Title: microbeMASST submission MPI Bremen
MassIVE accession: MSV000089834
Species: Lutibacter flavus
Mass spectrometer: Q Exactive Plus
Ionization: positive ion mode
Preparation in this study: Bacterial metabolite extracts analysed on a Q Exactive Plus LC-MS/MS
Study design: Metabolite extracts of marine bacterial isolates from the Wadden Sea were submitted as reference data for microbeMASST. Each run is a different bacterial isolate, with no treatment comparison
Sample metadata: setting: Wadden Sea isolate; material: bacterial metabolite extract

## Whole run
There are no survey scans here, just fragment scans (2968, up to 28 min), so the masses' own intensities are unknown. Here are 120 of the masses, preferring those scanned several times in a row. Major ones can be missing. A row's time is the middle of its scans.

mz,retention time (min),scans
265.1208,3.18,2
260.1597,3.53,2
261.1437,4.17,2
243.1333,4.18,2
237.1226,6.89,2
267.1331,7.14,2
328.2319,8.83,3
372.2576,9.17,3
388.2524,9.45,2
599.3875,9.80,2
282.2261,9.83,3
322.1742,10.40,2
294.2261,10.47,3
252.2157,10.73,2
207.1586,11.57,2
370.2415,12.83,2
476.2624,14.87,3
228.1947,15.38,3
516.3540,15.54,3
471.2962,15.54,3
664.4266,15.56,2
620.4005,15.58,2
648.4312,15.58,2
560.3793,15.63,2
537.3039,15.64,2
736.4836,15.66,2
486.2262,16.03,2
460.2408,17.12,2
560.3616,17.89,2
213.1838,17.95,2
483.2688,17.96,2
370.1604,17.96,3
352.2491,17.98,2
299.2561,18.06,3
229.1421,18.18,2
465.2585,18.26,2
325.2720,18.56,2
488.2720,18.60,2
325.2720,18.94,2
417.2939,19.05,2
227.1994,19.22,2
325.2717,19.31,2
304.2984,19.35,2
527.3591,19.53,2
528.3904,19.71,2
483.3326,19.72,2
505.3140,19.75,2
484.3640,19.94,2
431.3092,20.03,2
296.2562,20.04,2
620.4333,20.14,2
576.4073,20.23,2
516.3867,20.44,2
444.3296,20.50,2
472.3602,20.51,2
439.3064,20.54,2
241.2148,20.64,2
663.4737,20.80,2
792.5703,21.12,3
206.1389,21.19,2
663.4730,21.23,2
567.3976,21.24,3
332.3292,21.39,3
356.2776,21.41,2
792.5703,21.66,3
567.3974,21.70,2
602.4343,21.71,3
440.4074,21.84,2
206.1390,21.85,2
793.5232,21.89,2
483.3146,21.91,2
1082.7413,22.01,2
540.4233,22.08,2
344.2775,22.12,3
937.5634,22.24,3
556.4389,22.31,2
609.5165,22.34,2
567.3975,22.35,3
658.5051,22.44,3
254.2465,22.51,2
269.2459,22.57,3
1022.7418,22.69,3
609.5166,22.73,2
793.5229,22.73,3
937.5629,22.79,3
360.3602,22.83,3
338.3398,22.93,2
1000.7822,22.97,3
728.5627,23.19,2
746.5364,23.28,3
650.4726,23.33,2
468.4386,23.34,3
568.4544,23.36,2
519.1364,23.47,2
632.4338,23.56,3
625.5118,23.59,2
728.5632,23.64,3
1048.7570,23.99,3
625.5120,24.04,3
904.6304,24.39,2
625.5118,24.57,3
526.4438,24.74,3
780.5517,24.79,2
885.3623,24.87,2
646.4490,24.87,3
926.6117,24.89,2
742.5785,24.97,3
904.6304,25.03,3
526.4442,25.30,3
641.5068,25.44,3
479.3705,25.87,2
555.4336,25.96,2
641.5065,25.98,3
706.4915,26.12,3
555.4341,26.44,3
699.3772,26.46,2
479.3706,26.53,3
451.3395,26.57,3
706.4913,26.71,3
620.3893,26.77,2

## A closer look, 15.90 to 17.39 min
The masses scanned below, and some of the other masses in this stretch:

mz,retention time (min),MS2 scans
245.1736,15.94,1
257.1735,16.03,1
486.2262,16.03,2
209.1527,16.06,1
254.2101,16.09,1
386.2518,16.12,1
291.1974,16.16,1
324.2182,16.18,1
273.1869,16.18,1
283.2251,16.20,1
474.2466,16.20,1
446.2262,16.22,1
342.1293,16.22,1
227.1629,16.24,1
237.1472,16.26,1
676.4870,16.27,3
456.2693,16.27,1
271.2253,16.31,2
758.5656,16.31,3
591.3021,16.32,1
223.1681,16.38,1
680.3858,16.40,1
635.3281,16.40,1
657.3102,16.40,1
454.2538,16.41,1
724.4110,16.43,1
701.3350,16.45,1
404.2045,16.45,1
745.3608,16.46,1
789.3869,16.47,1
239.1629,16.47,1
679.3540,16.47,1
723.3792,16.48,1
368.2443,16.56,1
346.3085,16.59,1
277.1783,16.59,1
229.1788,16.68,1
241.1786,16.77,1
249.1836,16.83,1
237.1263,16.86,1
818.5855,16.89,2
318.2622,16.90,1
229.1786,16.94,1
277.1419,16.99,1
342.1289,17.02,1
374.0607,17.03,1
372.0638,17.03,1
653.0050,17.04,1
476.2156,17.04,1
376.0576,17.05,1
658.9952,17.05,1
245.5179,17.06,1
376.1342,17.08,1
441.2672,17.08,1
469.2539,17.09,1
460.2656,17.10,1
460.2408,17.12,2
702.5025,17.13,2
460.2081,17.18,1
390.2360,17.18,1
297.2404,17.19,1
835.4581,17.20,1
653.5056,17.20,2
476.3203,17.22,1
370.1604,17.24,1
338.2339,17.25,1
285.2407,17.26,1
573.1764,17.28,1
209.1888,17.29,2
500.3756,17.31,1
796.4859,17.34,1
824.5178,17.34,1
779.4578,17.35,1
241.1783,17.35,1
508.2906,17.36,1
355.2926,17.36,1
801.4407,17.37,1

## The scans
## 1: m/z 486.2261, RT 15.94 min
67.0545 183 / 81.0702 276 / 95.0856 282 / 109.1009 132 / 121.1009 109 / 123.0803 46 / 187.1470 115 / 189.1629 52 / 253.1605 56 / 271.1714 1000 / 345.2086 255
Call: Precursor loses C2H8NO4P to 345.2086. Low-mass fragments fit 121.1009 C9H13+, 109.1009 C8H13+, 95.0856 C7H11+, 81.0702 C6H9+, 67.0545 C5H7+.

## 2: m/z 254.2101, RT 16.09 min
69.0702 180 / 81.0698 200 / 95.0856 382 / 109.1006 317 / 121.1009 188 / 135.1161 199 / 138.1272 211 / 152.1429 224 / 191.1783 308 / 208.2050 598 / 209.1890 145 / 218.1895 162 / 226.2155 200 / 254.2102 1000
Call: Assigned product ions: 208.2050 C14H26N+, 109.1006 C8H13+, 95.0856 C7H11+. The ion is C15H28NO2+.

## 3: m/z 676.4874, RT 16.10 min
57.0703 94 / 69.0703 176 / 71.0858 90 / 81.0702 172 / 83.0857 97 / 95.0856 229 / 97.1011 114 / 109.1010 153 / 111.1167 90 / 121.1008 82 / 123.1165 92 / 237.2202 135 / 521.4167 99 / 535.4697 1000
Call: Assigned product ions: 535.4697 C34H63O4+, 95.0856 C7H11+. Fragments are those of a phosphatidylethanolamine. Mass fits PE 31:1, C36H70NO8P, as [M+H]+.

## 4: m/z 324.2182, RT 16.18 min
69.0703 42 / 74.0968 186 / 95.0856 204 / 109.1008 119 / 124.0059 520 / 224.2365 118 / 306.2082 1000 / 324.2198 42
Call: Assigned product ions: 306.2082 C15H32NO3S+, 224.2365 C15H30N+, 124.0059 C2H6NO3S+, 109.1008 C8H13+, 95.0856 C7H11+, 74.0968 C4H12N+. C15H34NO4S+; most likely C15H33NO4S as [M+H]+. No structure assigned.
Candidates for C15H33NO4S [M+H]+, with the chance of each:
CCCCCCCCCCCCC(O)C(N)CS(=O)(=O)O (in silico) (16%)
something else (84%)

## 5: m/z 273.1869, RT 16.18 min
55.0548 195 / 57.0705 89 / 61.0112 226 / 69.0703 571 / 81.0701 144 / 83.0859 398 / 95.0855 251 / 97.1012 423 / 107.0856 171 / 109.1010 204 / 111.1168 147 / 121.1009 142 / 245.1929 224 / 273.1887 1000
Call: Peaks explained: 97.1012 C7H13+, 83.0859 C6H11+, 69.0703 C5H9+. The ion is best explained as C15H29O2S+.

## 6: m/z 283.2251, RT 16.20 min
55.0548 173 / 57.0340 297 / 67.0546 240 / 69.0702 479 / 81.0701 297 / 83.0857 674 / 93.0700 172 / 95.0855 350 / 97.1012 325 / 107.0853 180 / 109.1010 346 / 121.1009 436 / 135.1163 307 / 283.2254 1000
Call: Fragments: 121.1009 C9H13+, 83.0857 C6H11+, 69.0702 C5H9+. The ion is C17H31O3+. Likely class: Glycerolipids.

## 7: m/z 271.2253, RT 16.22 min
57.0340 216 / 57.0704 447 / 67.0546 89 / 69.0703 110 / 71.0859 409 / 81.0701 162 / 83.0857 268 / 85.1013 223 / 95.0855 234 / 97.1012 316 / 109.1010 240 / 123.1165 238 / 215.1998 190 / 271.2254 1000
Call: Peaks explained: 123.1165 C9H15+, 109.1010 C8H13+, 97.1012 C7H13+, 83.0857 C6H11+, 71.0859 C5H11+, 57.0704 C4H9+. A weak lead: MG 13:0, C16H32O4, [M+H-H2O]+.

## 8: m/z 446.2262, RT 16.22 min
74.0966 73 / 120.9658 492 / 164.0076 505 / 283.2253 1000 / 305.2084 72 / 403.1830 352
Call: Fragment formulas: 283.2253 C17H31O3+, 164.0076 C2H8NNaO4P+. Probably LPE 14:1, C19H38NO7P, as [M+Na]+.

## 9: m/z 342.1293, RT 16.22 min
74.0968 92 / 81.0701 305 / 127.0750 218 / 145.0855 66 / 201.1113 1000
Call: Assigned ions: 201.1113 C10H17O4+, 127.0750 C7H11O2+, 81.0701 C6H9+, 74.0968 C4H12N+. Best ion formula, uncertain: C12H25NO8P+.

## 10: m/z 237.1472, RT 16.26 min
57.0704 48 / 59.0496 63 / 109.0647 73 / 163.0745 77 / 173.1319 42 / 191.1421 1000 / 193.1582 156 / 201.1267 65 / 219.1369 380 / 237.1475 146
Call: Peaks explained: 219.1369 C14H19O2+, 193.1582 C13H21O+, 191.1421 C13H19O+, 163.0745 C10H11O2+. C14H21O3+; most likely C14H20O3 as [M+H]+. No structure assigned.

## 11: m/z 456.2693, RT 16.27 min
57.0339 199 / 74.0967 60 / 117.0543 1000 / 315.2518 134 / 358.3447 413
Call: Precursor loses C2H8NO4P to 315.2518. Low-mass fragments fit 117.0543 C5H9O3+, 74.0967 C4H12N+, 57.0339 C3H5O+.

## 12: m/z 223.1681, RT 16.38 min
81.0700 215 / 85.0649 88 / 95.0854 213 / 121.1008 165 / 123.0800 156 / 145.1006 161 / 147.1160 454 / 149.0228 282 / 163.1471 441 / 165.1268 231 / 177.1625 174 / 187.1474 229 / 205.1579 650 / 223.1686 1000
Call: Fragment formulas: 205.1579 C14H21O+, 165.1268 C11H17O+, 163.1471 C12H19+, 147.1160 C11H15+. The ion is C14H23O2+.

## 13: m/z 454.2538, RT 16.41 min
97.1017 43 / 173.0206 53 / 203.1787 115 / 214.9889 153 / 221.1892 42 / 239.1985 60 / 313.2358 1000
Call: Fragments: 313.2358 C18H33O4+, 203.1787 C15H23+, 173.0206 C3H10O6P+, 97.1017 C7H13+. Best ion formula, uncertain: C20H41NO8P+. Likely class: Glycerophospholipids.

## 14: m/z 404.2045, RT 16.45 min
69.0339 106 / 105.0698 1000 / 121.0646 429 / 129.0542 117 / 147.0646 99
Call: Peaks explained: 121.0646 C8H9O+, 105.0698 C8H9+. C22H30NO6+; most likely C22H26O6 as [M+NH4]+. No structure assigned.
Candidates for C22H26O6 [M+NH4]+, with the chance of each:
Cc1ccc(C2OC3COC(c4ccc(C)cc4)OC3C(C(O)CO)O2)cc1 (47%)
Cc1ccc(C2OCC(C(O)C(O)C3COC(c4ccc(C)cc4)O3)O2)cc1 (9%)
Cc1ccccc1C1OC2COC(c3ccccc3C)OC2C(C(O)CO)O1 (4%)
Cc1ccc(C2OCC(C3OC(c4ccc(C)cc4)OC3C(O)CO)O2)cc1 (3%)
something else (37%)

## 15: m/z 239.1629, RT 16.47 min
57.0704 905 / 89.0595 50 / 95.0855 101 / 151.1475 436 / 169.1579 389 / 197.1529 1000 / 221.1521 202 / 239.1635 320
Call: Assigned ions: 197.1529 C12H21O2+, 169.1579 C11H21O+, 151.1475 C11H19+, 57.0704 C4H9+. The ion is C14H23O3+.

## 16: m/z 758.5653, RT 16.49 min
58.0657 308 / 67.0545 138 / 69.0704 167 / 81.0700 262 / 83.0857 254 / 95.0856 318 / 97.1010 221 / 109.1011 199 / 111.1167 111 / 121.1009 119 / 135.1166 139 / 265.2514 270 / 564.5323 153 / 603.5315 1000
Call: Assigned ions: 603.5315 C39H71O4+, 265.2514 C18H33O+, 95.0856 C7H11+, 83.0857 C6H11+, 81.0700 C6H9+, 58.0657 C3H8N+. C42H81NO8P+; most likely C42H80NO8P as [M+H]+. No structure assigned.

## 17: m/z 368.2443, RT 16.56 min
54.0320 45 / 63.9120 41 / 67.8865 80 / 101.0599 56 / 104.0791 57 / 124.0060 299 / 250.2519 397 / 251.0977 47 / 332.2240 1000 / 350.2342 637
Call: Ranked ion formulas (unconfirmed): C17H38NO5S+ 0.15; C19H35N3O2P+ 0.09. Precursor loses H2O to 350.2342, 2 H2O to 332.2240. Low-mass fragments fit 101.0599 C5H9O2+.

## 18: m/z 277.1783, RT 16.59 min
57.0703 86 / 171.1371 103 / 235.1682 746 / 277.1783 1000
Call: Assigned product ions: 235.1682 C15H23O2+, 171.1371 C10H19O2+, 57.0703 C4H9+. The ion is C17H25O3+.
Candidates for C17H24O3 [M+H]+, with the chance of each:
(2,6-ditert-butyl-4-formylphenyl) acetate, CC(=O)Oc1c(C(C)(C)C)cc(C=O)cc1C(C)(C)C (12%)
(2,4-ditert-butyl-6-formylphenyl) acetate, CC(=O)Oc1c(C=O)cc(C(C)(C)C)cc1C(C)(C)C (6%)
C=C(C)Cc1c(O)cc(C(C)(C)C)c(OC(C)=O)c1C (5%)
something else (77%)

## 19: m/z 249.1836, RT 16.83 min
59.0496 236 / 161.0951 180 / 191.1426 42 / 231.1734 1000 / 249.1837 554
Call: Peaks explained: 231.1734 C16H23O+, 59.0496 C3H7O+. C16H25O2+; most likely C16H24O2 as [M+H]+. No structure assigned.
Candidates for C16H24O2 [M+H]+, with the chance of each:
CC1=C2CC3CC(CO)C(C)C2(CC1=O)C3(C)C (13%)
CCCC1CCC2=C(CCC3(C)C2=CCC3O)O1 (8%)
CC1(C)CCCC2(C)C1=CC(=O)C1(C)OCCC21 (4%)
something else (75%)

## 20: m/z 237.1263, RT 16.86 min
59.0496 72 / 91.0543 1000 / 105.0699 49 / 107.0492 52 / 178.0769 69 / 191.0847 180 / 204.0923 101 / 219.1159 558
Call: Fragment formulas: 219.1159 C17H15+, 191.0847 C15H11+, 107.0492 C7H7O+, 105.0699 C8H9+, 91.0543 C7H7+, 59.0496 C3H7O+. The ion is C17H17O+.

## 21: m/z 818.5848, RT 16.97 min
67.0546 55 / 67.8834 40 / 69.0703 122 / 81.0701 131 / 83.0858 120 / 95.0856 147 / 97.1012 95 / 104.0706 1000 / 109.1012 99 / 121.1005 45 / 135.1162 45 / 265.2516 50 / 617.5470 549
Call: Low-mass fragments fit 104.0706 C4H10NO2+, 95.0856 C7H11+, 83.0858 C6H11+, 81.0701 C6H9+, 69.0703 C5H9+.

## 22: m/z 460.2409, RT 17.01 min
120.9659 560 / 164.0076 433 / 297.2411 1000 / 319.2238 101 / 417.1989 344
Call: Fragment formulas: 417.1989 C18H35NaO7P+, 319.2238 C18H32NaO3+, 297.2411 C18H33O3+, 164.0076 C2H8NNaO4P+. Lipid LPE 15:1 (C20H40NO7P, [M+Na]+); chains and positions are not fixed.

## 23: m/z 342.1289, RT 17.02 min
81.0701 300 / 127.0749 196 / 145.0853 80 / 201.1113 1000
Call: Best ion formula, uncertain: C12H25NO8P+. Likely class: Glycerophospholipids.

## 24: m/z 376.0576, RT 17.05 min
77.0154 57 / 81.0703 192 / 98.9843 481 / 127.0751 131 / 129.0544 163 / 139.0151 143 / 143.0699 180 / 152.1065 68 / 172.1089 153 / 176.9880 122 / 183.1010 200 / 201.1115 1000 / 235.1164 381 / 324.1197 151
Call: Low-mass fragments fit 152.1065 C9H14NO+, 143.0699 C7H11O3+, 129.0544 C6H9O3+, 127.0751 C7H11O2+, 81.0703 C6H9+.

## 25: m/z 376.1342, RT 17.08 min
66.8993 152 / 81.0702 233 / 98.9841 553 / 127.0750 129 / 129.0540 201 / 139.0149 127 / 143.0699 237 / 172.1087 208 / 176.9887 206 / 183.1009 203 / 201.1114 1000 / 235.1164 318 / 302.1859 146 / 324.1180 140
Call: Ranked ion formulas (unconfirmed): C17H23NNaO7+ 0.16. Precursor loses C2H8NO4P to 235.1164. Low-mass fragments fit 143.0699 C7H11O3+, 127.0750 C7H11O2+, 81.0702 C6H9+.

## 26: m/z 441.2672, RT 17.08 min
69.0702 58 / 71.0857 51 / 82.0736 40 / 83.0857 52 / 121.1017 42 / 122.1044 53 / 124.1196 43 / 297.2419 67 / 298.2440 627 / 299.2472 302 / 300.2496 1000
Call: Precursor loses C2H8NO4P to 300.2496. Low-mass fragments fit 83.0857 C6H11+, 71.0857 C5H11+, 69.0702 C5H9+.

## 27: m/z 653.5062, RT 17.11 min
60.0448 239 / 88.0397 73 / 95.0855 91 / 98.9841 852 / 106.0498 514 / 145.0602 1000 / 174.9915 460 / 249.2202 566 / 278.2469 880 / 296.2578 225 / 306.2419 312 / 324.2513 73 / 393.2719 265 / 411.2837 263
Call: Assigned product ions: 278.2469 C18H32NO+, 145.0602 C5H9N2O3+. C37H69N2O7+; most likely C37H68N2O7 as [M+H]+. No structure assigned.

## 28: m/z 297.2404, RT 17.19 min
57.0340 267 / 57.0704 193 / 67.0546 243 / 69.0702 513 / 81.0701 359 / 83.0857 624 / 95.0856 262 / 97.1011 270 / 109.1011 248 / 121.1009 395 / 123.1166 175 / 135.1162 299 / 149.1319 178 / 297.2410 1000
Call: Peaks explained: 83.0857 C6H11+, 69.0702 C5H9+. The ion is C18H33O3+.

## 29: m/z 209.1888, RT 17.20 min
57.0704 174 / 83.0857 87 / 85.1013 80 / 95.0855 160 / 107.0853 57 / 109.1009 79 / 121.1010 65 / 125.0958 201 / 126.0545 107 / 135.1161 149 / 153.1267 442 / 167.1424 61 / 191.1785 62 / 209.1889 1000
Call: Peaks explained: 153.1267 C10H17O+, 125.0958 C8H13O+, 57.0704 C4H9+. The ion is C14H25O+.

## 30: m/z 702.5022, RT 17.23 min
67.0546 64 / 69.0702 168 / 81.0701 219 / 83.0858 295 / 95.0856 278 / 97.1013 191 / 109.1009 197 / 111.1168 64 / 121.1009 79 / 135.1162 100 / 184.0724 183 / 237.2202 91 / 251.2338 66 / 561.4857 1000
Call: The ion is C38H73NO8P+. Likely class: Glycerophospholipids.

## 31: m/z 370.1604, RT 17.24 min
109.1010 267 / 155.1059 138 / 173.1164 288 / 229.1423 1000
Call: Assigned product ions: 229.1423 C12H21O4+, 173.1164 C9H17O3+, 155.1059 C9H15O2+, 109.1010 C8H13+. The ion is C14H29NO8P+.

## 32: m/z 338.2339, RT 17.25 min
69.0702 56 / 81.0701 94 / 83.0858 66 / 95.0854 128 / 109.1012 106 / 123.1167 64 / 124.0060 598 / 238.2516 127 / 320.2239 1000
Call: Fragment formulas: 320.2239 C16H34NO3S+, 238.2516 C16H32N+, 124.0060 C2H6NO3S+, 95.0854 C7H11+. C16H36NO4S+; most likely C16H35NO4S as [M+H]+. No structure assigned.
Candidates for C16H35NO4S [M+H]+, with the chance of each:
CCCCCCCCCCCCCC(O)C(N)CS(=O)(=O)O (in silico) (14%)
CCCCCCCCCCCCC(O)CC(N)CS(=O)(=O)O (in silico) (4%)
something else (82%)

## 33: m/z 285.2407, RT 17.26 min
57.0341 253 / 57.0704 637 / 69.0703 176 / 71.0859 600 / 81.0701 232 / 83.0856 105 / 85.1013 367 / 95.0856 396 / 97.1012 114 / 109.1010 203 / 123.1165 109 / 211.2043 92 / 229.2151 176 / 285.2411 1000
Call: Assigned ions: 71.0859 C5H11+, 57.0704 C4H9+. [M+H-H2O]+ of MG 14:0, C17H34O4; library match, given at the level the spectrum supports.

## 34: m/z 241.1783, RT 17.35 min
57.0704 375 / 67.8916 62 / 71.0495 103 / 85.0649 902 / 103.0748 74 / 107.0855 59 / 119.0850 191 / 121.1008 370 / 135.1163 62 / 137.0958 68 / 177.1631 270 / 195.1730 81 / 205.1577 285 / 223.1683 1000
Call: Fragment formulas: 223.1683 C14H23O2+, 205.1577 C14H21O+, 177.1631 C13H21+, 121.1008 C9H13+, 85.0649 C5H9O+, 57.0704 C4H9+. The ion is C14H25O3+.

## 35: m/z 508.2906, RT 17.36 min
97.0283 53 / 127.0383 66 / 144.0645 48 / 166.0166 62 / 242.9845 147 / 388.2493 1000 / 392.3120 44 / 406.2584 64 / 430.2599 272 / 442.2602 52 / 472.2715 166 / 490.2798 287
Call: Precursor loses 2 H2O to 472.2715. Low-mass fragments fit 97.0283 C5H5O2+.

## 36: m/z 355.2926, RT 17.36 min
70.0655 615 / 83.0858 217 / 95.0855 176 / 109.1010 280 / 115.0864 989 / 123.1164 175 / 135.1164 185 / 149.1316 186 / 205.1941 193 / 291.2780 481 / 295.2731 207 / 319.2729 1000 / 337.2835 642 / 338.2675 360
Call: Assigned product ions: 337.2835 C20H37N2O2+, 319.2729 C20H35N2O+, 115.0864 C5H11N2O+, 70.0655 C4H8N+. C20H39N2O3+; most likely C20H38N2O3 as [M+H]+. No structure assigned.

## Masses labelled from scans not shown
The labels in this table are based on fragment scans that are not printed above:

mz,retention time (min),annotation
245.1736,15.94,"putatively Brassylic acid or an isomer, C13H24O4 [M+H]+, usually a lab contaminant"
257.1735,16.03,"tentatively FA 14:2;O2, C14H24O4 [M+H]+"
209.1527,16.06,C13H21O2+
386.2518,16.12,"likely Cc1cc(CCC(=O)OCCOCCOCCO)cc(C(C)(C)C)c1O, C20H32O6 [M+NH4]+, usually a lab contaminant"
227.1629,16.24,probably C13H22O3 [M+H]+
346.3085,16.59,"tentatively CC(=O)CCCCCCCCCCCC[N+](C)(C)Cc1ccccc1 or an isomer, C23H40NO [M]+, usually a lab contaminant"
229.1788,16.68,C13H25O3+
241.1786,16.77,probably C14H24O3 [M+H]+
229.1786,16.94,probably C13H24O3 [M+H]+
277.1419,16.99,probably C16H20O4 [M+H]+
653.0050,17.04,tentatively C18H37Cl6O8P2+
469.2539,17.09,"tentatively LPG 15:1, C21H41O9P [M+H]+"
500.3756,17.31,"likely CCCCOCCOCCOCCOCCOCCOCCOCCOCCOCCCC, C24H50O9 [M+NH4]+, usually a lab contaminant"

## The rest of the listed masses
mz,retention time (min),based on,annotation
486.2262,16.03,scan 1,unlabelled
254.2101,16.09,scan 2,C15H28NO2+
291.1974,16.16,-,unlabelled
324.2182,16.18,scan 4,probably C15H33NO4S [M+H]+
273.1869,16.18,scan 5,C15H29O2S+
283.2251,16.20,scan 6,C17H31O3+
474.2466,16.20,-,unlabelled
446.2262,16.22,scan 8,"likely LPE 14:1, C19H38NO7P [M+Na]+"
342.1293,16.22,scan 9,tentatively C12H25NO8P+
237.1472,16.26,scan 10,probably C14H20O3 [M+H]+
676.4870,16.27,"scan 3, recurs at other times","PE 31:1, C36H70NO8P [M+H]+ (perhaps background, or a peak's tail)"
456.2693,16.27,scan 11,unlabelled
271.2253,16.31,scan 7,"tentatively MG 13:0, C16H32O4 [M+H-H2O]+, often an added standard"
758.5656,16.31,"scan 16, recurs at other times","probably C42H80NO8P [M+H]+ (perhaps background, or a peak's tail)"
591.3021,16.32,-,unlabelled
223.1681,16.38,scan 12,C14H23O2+
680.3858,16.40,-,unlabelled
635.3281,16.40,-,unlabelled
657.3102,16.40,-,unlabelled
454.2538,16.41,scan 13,tentatively C20H41NO8P+
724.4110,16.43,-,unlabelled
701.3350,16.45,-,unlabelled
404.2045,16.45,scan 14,probably C22H26O6 [M+NH4]+
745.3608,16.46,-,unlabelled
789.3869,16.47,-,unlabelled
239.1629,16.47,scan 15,C14H23O3+
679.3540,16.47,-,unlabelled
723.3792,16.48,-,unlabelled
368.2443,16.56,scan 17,unlabelled
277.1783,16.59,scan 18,C17H25O3+
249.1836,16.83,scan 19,probably C16H24O2 [M+H]+
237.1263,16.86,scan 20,C17H17O+
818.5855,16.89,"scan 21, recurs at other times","unlabelled (perhaps background, or a peak's tail)"
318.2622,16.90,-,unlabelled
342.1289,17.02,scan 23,tentatively C12H25NO8P+
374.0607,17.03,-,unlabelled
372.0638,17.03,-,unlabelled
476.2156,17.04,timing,probably [M+K]+ of the molecule that gives 460.2408 (LPE 15:1)
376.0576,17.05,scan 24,unlabelled
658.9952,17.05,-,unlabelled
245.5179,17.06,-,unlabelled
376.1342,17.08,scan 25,unlabelled
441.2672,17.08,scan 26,unlabelled
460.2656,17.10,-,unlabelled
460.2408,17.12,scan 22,"LPE 15:1, C20H40NO7P [M+Na]+"
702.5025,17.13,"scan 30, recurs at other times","C38H73NO8P+ (perhaps background, or a peak's tail)"
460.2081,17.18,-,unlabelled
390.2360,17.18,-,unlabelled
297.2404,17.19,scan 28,C18H33O3+
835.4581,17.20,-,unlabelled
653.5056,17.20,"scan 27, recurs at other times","probably C37H68N2O7 [M+H]+ (perhaps background, or a peak's tail)"
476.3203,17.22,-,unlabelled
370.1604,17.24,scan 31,C14H29NO8P+
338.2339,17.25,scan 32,probably C16H35NO4S [M+H]+
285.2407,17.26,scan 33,"putatively MG 14:0, C17H34O4 [M+H-H2O]+"
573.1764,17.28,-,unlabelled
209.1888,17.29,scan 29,C14H25O+
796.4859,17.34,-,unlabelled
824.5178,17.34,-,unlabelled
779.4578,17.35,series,"likely an ethoxylated polymer, in a series 44.026 Da apart in neutral mass"
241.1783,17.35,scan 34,C14H25O3+
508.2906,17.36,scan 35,unlabelled
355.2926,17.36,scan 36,probably C20H38N2O3 [M+H]+
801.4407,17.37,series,"likely an ethoxylated polymer, in a series 44.026 Da apart in neutral mass"

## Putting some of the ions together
- At 17.12 min, 2 masses probably come from one molecule, LPE 15:1 (C20H40NO7P): 460.2408 [M+Na]+ and 476.2156 [M+K]+.